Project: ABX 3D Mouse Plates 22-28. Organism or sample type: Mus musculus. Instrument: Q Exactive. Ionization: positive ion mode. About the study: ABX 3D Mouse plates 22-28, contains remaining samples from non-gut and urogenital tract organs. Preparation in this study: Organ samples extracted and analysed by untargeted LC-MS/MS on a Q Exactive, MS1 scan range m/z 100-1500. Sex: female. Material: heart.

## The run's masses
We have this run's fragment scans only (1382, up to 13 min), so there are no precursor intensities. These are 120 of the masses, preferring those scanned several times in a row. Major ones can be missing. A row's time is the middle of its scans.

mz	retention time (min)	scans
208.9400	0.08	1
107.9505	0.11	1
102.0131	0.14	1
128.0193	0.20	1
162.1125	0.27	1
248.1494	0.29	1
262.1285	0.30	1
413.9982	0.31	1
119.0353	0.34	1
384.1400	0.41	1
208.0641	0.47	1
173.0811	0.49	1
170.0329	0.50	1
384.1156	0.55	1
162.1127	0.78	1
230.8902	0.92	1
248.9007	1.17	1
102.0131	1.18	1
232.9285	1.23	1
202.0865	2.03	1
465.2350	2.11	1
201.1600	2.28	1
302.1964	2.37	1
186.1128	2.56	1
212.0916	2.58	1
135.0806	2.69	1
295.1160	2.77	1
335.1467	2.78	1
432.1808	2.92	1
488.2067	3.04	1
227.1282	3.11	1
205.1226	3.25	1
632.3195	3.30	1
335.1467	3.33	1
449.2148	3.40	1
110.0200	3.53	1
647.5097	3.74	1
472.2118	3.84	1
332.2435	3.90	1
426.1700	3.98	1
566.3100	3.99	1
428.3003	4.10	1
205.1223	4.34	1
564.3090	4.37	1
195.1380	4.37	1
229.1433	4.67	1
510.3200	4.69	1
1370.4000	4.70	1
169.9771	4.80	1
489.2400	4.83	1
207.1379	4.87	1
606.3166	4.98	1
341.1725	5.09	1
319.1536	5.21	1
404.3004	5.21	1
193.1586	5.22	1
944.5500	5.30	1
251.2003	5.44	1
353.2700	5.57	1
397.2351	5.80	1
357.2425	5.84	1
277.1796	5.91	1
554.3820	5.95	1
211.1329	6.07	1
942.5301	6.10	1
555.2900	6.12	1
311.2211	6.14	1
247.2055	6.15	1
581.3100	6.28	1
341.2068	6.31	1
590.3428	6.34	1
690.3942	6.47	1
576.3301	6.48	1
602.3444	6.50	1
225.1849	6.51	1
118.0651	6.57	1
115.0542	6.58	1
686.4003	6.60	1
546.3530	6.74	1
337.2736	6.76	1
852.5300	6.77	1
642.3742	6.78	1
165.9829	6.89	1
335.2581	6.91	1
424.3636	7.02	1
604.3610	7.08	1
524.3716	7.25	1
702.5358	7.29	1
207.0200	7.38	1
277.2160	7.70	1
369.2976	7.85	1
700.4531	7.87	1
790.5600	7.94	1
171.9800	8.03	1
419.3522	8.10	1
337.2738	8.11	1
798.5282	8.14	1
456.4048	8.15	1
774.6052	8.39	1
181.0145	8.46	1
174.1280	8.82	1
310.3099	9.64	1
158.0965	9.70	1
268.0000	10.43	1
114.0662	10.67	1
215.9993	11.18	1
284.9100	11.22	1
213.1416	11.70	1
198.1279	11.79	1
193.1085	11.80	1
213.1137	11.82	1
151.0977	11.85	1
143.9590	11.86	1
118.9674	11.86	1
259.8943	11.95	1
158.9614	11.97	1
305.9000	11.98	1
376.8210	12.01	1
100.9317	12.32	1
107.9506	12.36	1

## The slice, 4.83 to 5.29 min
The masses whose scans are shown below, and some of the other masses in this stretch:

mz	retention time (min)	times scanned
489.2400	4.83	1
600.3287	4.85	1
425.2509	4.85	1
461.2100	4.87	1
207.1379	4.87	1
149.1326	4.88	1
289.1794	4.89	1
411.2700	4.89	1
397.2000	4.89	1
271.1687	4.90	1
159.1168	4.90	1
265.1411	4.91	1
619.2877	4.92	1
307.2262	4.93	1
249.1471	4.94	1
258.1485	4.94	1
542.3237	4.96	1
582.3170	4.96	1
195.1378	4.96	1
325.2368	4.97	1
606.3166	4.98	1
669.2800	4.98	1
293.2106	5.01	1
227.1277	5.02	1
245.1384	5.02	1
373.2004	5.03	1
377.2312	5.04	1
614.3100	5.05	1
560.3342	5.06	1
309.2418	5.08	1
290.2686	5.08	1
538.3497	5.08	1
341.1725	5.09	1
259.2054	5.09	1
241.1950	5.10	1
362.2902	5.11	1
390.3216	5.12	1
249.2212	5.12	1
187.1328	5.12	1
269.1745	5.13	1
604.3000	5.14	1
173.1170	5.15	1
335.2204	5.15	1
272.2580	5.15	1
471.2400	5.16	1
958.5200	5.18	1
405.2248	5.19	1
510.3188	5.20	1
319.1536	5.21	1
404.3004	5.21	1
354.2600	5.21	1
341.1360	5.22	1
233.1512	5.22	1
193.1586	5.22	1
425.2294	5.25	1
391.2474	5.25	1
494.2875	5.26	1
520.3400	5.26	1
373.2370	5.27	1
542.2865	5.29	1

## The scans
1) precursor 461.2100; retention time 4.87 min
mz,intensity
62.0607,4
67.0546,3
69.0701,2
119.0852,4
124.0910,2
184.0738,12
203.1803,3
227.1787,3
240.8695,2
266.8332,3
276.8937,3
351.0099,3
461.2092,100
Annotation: Low-mass fragments fit 119.0852 C9H11+, 69.0701 C5H9+, 67.0546 C5H7+, 62.0607 C2H8NO+. Tentative formulas, best first: C24H33N2O5S+ 0.44; C27H30ClN4O+ 0.15.

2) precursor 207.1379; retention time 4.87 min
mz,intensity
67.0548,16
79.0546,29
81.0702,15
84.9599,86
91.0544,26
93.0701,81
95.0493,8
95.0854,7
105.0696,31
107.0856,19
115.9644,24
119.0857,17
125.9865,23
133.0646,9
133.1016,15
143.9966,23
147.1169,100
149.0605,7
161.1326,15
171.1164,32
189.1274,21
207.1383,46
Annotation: Peaks explained: 171.1164 C13H15+, 147.1169 C11H15+, 105.0696 C8H9+, 93.0701 C7H9+, 91.0544 C7H7+, 79.0546 C6H7+. The ion is C13H19O2+.

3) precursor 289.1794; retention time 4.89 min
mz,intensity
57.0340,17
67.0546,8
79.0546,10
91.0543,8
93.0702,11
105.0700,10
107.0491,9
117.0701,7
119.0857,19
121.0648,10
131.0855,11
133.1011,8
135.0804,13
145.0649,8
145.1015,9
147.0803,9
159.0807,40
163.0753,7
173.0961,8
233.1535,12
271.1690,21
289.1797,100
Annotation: Fragments: 271.1690 C18H23O2+, 159.0807 C11H11O+, 119.0857 C9H11+. The ion is C18H25O3+.

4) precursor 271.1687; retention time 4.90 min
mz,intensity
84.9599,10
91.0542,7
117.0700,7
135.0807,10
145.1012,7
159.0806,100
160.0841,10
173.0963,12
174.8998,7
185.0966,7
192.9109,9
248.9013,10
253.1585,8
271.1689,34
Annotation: Peaks explained: 173.0963 C12H13O+, 159.0806 C11H11O+. The ion is C18H23O2+.
Ranked candidates for C18H22O2 [M+H]+: 0.12 CC12CCC3=C4CCC(=O)C=C4C=CC3C1CCC2O; 0.04 CC12CCCC1C1C(=O)CC3=CC(=O)CCC3=C1CC2; 0.84 not listed

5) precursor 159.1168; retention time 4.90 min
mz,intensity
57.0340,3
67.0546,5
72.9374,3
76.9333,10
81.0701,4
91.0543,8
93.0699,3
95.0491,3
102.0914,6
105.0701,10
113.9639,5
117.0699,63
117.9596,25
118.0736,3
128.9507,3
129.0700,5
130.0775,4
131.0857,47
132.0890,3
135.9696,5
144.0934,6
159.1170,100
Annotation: Assigned product ions: 131.0857 C10H11+, 117.0699 C9H9+, 105.0701 C8H9+, 91.0543 C7H7+. The ion is C12H15+.

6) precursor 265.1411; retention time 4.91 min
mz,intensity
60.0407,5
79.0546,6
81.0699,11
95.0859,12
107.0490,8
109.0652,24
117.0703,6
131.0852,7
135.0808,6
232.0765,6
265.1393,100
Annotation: Low-mass fragments fit 131.0852 C10H11+, 109.0652 C7H9O+, 95.0859 C7H11+, 81.0699 C6H9+, 79.0546 C6H7+. Tentative formulas, best first: C13H22NaO4+ 0.15.

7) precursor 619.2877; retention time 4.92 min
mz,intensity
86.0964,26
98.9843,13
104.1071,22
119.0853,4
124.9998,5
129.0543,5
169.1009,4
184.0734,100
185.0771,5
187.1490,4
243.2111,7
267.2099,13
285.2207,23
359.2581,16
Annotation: Low-mass fragments fit 104.1071 C5H14NO+, 86.0964 C5H12N+. Often a marker: 104.1071 (choline); isomers are possible.

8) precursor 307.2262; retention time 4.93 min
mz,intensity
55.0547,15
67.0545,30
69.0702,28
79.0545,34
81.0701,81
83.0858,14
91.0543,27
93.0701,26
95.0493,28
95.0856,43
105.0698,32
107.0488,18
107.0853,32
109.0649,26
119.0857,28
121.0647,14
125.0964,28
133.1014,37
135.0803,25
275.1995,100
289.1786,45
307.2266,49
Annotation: Mass differences fit CH4O to 275.1995. The ion is C19H31O3+.

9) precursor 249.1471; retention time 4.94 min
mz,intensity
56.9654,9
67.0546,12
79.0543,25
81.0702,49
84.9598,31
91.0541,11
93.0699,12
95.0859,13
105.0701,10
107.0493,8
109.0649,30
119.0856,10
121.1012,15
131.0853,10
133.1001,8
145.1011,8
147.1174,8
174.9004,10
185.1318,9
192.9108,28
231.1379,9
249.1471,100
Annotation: Mass differences fit H2O to 231.1379, CH2O2 + H2O to 185.1318. Tentative composition C13H22NaO3+. This ion alone may not settle the call.

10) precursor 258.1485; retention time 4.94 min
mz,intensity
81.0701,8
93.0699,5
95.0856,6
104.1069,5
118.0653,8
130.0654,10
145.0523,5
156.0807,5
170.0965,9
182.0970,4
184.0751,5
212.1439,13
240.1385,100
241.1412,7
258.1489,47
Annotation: Likely formula C16H19NO2 ([M+H]+, ion C16H20NO2+).

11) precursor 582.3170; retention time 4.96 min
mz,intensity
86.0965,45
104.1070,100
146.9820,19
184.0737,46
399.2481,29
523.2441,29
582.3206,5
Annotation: Mass differences fit C3H9N to 523.2441. Tentative composition C30H49NO8P+.

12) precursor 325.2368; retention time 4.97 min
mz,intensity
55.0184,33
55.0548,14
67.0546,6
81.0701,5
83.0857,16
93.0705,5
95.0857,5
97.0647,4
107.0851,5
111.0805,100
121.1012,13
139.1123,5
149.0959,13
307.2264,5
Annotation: The ion is C19H33O4+.

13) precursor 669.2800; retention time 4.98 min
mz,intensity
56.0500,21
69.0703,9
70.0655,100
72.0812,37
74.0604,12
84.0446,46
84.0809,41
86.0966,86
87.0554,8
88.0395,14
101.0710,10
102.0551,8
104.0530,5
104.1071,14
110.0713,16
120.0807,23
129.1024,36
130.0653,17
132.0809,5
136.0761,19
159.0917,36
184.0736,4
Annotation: Low-mass fragments fit 86.0966 C5H12N+, 84.0809 C5H10N+, 84.0446 C4H6NO+, 72.0812 C4H10N+, 70.0655 C4H8N+. Often a marker: 84.0809 (lysine or pipecolate immonium), 84.0446 (glutamate or glutamine fragment), 70.0655 (proline immonium); isomers are possible. Tentative formulas, best first: C38H41N2O9+ 0.21.

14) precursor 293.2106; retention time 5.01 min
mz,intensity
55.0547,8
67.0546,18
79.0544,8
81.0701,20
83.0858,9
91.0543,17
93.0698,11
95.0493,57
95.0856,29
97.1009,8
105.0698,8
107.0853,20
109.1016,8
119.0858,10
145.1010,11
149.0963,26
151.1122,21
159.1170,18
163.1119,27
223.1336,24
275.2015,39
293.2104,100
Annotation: The ion is C18H29O3+.

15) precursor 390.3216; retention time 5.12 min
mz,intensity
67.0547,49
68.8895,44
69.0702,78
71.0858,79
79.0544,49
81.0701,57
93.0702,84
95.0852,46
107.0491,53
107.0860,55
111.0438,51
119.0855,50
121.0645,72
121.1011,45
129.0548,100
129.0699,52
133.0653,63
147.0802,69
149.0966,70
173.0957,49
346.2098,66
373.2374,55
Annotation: Tentative composition C21H44NO5+.

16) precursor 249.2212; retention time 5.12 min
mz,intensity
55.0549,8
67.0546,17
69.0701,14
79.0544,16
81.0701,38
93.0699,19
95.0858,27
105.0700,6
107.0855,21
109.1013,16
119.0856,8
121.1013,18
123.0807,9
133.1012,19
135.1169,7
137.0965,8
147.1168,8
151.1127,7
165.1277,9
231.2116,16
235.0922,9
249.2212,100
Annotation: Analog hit: FA 16:1 | [M+H-H2O]+ | delta +12.0000 | +C. (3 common, 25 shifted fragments) Ion formula C17H29O+. The formula is firmer than the structure.

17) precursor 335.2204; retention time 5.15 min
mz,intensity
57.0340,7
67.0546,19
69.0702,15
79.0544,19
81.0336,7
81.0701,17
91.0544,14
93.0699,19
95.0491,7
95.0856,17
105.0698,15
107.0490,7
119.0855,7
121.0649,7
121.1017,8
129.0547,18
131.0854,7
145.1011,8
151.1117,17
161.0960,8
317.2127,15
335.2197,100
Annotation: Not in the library, but it fragments like Trestolone (CC1CC2=CC(=O)CCC2C2CCC3(C)C(O)CCC3C12) offset by +46.0055 = +CH2O2. 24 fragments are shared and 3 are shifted. Likely C20H30O4, observed as [M+H]+. The formula is firmer than the structure.

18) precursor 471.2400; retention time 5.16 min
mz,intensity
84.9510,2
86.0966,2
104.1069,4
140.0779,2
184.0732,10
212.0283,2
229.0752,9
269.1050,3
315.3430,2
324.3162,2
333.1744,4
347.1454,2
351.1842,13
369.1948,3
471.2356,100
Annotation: Low-mass fragments fit 104.1069 C5H14NO+, 86.0966 C5H12N+. Often a marker: 104.1069 (choline); isomers are possible.

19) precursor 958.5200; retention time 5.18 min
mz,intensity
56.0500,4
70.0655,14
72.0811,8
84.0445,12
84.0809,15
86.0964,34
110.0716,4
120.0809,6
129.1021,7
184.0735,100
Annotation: Low-mass fragments fit 86.0964 C5H12N+, 84.0809 C5H10N+, 84.0445 C4H6NO+, 72.0811 C4H10N+, 70.0655 C4H8N+.

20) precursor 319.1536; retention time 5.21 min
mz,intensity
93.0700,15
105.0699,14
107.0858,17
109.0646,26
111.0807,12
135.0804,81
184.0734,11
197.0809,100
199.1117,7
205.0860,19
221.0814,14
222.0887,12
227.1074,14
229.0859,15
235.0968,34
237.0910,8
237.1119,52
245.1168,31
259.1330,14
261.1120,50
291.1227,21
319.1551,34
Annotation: Likely formula C18H22O5 ([M+H]+, ion C18H23O5+).

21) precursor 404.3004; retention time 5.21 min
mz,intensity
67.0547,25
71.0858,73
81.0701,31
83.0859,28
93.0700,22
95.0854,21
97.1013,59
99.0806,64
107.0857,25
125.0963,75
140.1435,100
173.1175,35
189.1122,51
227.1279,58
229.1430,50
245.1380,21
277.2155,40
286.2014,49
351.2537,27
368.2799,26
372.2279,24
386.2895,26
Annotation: Tentative composition C21H42NO6+.

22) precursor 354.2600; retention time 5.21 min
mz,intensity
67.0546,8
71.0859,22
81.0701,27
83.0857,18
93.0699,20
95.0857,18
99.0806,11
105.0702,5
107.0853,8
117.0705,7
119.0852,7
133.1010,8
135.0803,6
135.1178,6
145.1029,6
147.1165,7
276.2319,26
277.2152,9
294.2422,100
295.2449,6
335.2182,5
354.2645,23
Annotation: Low-mass fragments fit 95.0857 C7H11+, 93.0699 C7H9+, 83.0857 C6H11+, 81.0701 C6H9+, 71.0859 C5H11+.

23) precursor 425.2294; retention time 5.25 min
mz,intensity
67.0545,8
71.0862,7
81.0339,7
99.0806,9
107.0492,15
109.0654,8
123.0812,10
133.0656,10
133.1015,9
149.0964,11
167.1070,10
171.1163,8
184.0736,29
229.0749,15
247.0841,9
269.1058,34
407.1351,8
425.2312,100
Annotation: Low-mass fragments fit 149.0964 C10H13O+, 133.1015 C10H13+, 123.0812 C8H11O+, 107.0492 C7H7O+, 99.0806 C6H11O+.

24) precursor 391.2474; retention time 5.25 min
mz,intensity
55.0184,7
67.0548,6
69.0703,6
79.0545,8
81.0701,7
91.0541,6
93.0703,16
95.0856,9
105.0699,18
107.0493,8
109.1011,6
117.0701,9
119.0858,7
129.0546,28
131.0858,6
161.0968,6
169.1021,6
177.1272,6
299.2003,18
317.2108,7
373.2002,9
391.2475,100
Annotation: Peaks explained: 299.2003 C20H27O2+, 129.0546 C6H9O3+, 105.0699 C8H9+, 93.0703 C7H9+. Tentative composition C23H35O5+.
Ranked candidates: 0.07 CCCCCC(O)C=CC1C=CC(=O)C1CC=CCCCC(=O)OC(CO)CO as [M+H-H2O]+; 0.04 CCCCCC(O)C=CC1C2CC(OO2)C1CC=CCCCC(=O)OCC(O)CO as [M+H-2H2O]+; 0.04 CCCCCC(O)C=CC1C(=O)C=CC1CC=CCCCC(=O)OC(CO)CO as [M+H-H2O]+; 0.85 not listed

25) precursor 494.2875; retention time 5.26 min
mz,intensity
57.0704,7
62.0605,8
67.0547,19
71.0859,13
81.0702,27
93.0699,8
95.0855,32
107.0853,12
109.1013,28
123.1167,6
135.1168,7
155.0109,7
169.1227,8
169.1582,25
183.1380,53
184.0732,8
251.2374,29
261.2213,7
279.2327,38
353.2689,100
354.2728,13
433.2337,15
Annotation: The ion is C23H45NO8P+.

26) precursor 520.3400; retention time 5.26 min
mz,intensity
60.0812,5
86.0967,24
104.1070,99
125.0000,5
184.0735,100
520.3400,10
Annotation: lysophosphatidylcholine; LPC 18:2; C26H50NO7P; [M+H]+.

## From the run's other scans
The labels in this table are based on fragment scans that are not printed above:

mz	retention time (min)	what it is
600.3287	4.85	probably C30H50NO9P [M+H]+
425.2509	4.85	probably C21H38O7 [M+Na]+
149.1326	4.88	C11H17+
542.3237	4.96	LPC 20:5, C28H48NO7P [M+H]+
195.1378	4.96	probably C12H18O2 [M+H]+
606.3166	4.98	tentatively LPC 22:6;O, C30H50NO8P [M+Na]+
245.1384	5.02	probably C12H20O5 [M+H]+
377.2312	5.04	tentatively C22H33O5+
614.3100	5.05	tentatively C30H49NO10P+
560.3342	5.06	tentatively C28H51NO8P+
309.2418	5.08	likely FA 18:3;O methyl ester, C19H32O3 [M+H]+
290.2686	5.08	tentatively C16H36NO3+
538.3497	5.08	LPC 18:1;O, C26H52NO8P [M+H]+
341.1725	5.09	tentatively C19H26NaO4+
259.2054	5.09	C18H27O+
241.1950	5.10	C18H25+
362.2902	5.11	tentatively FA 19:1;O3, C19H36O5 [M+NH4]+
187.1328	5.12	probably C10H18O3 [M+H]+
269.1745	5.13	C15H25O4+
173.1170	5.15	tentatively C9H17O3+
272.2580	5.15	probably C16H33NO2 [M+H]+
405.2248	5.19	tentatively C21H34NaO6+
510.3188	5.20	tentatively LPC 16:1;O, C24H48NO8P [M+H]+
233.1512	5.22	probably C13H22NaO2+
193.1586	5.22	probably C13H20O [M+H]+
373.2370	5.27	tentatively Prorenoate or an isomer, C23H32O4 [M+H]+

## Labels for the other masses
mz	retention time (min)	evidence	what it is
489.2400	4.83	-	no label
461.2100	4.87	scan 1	no label
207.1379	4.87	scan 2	C13H19O2+
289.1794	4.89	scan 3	C18H25O3+
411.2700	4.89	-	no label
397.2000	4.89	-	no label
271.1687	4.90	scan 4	C18H23O2+
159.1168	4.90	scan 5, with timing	probably [M+H-2H2O]+ of the molecule that gives 195.1378 (C12H18O2)
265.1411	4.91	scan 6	no label
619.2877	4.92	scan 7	no label
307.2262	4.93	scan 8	C19H31O3+
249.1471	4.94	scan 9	tentatively C13H22NaO3+
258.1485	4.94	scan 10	probably C16H19NO2 [M+H]+
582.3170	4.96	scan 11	tentatively C30H49NO8P+
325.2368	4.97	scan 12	C19H33O4+
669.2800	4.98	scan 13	no label
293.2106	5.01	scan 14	C18H29O3+
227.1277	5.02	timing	probably [M+H-H2O]+ of the molecule that gives 245.1384 (C12H20O5)
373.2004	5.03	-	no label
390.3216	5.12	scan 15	tentatively C21H44NO5+
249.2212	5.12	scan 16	C17H29O+
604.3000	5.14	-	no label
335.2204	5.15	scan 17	probably C20H30O4 [M+H]+
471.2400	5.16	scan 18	no label
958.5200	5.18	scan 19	no label
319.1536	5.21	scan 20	probably C18H22O5 [M+H]+
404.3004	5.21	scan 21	tentatively C21H42NO6+
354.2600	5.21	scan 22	no label
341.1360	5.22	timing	probably [M+Na]+ of the molecule that gives 319.1536 (C18H22O5)
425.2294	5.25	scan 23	no label
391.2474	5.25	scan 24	tentatively C23H35O5+
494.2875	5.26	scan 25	C23H45NO8P+
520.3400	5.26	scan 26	LPC 18:2, C26H50NO7P [M+H]+
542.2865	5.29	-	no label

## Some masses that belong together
- At 4.96 min, 2 masses probably come from one molecule, C12H18O2: 195.1378 [M+H]+ and 159.1168 [M+H-2H2O]+.
- At 5.02 min, 2 masses probably come from one molecule, C12H20O5: 245.1384 [M+H]+ and 227.1277 [M+H-H2O]+.
- At 5.21 min, 2 masses probably come from one molecule, C18H22O5: 319.1536 [M+H]+ and 341.1360 [M+Na]+.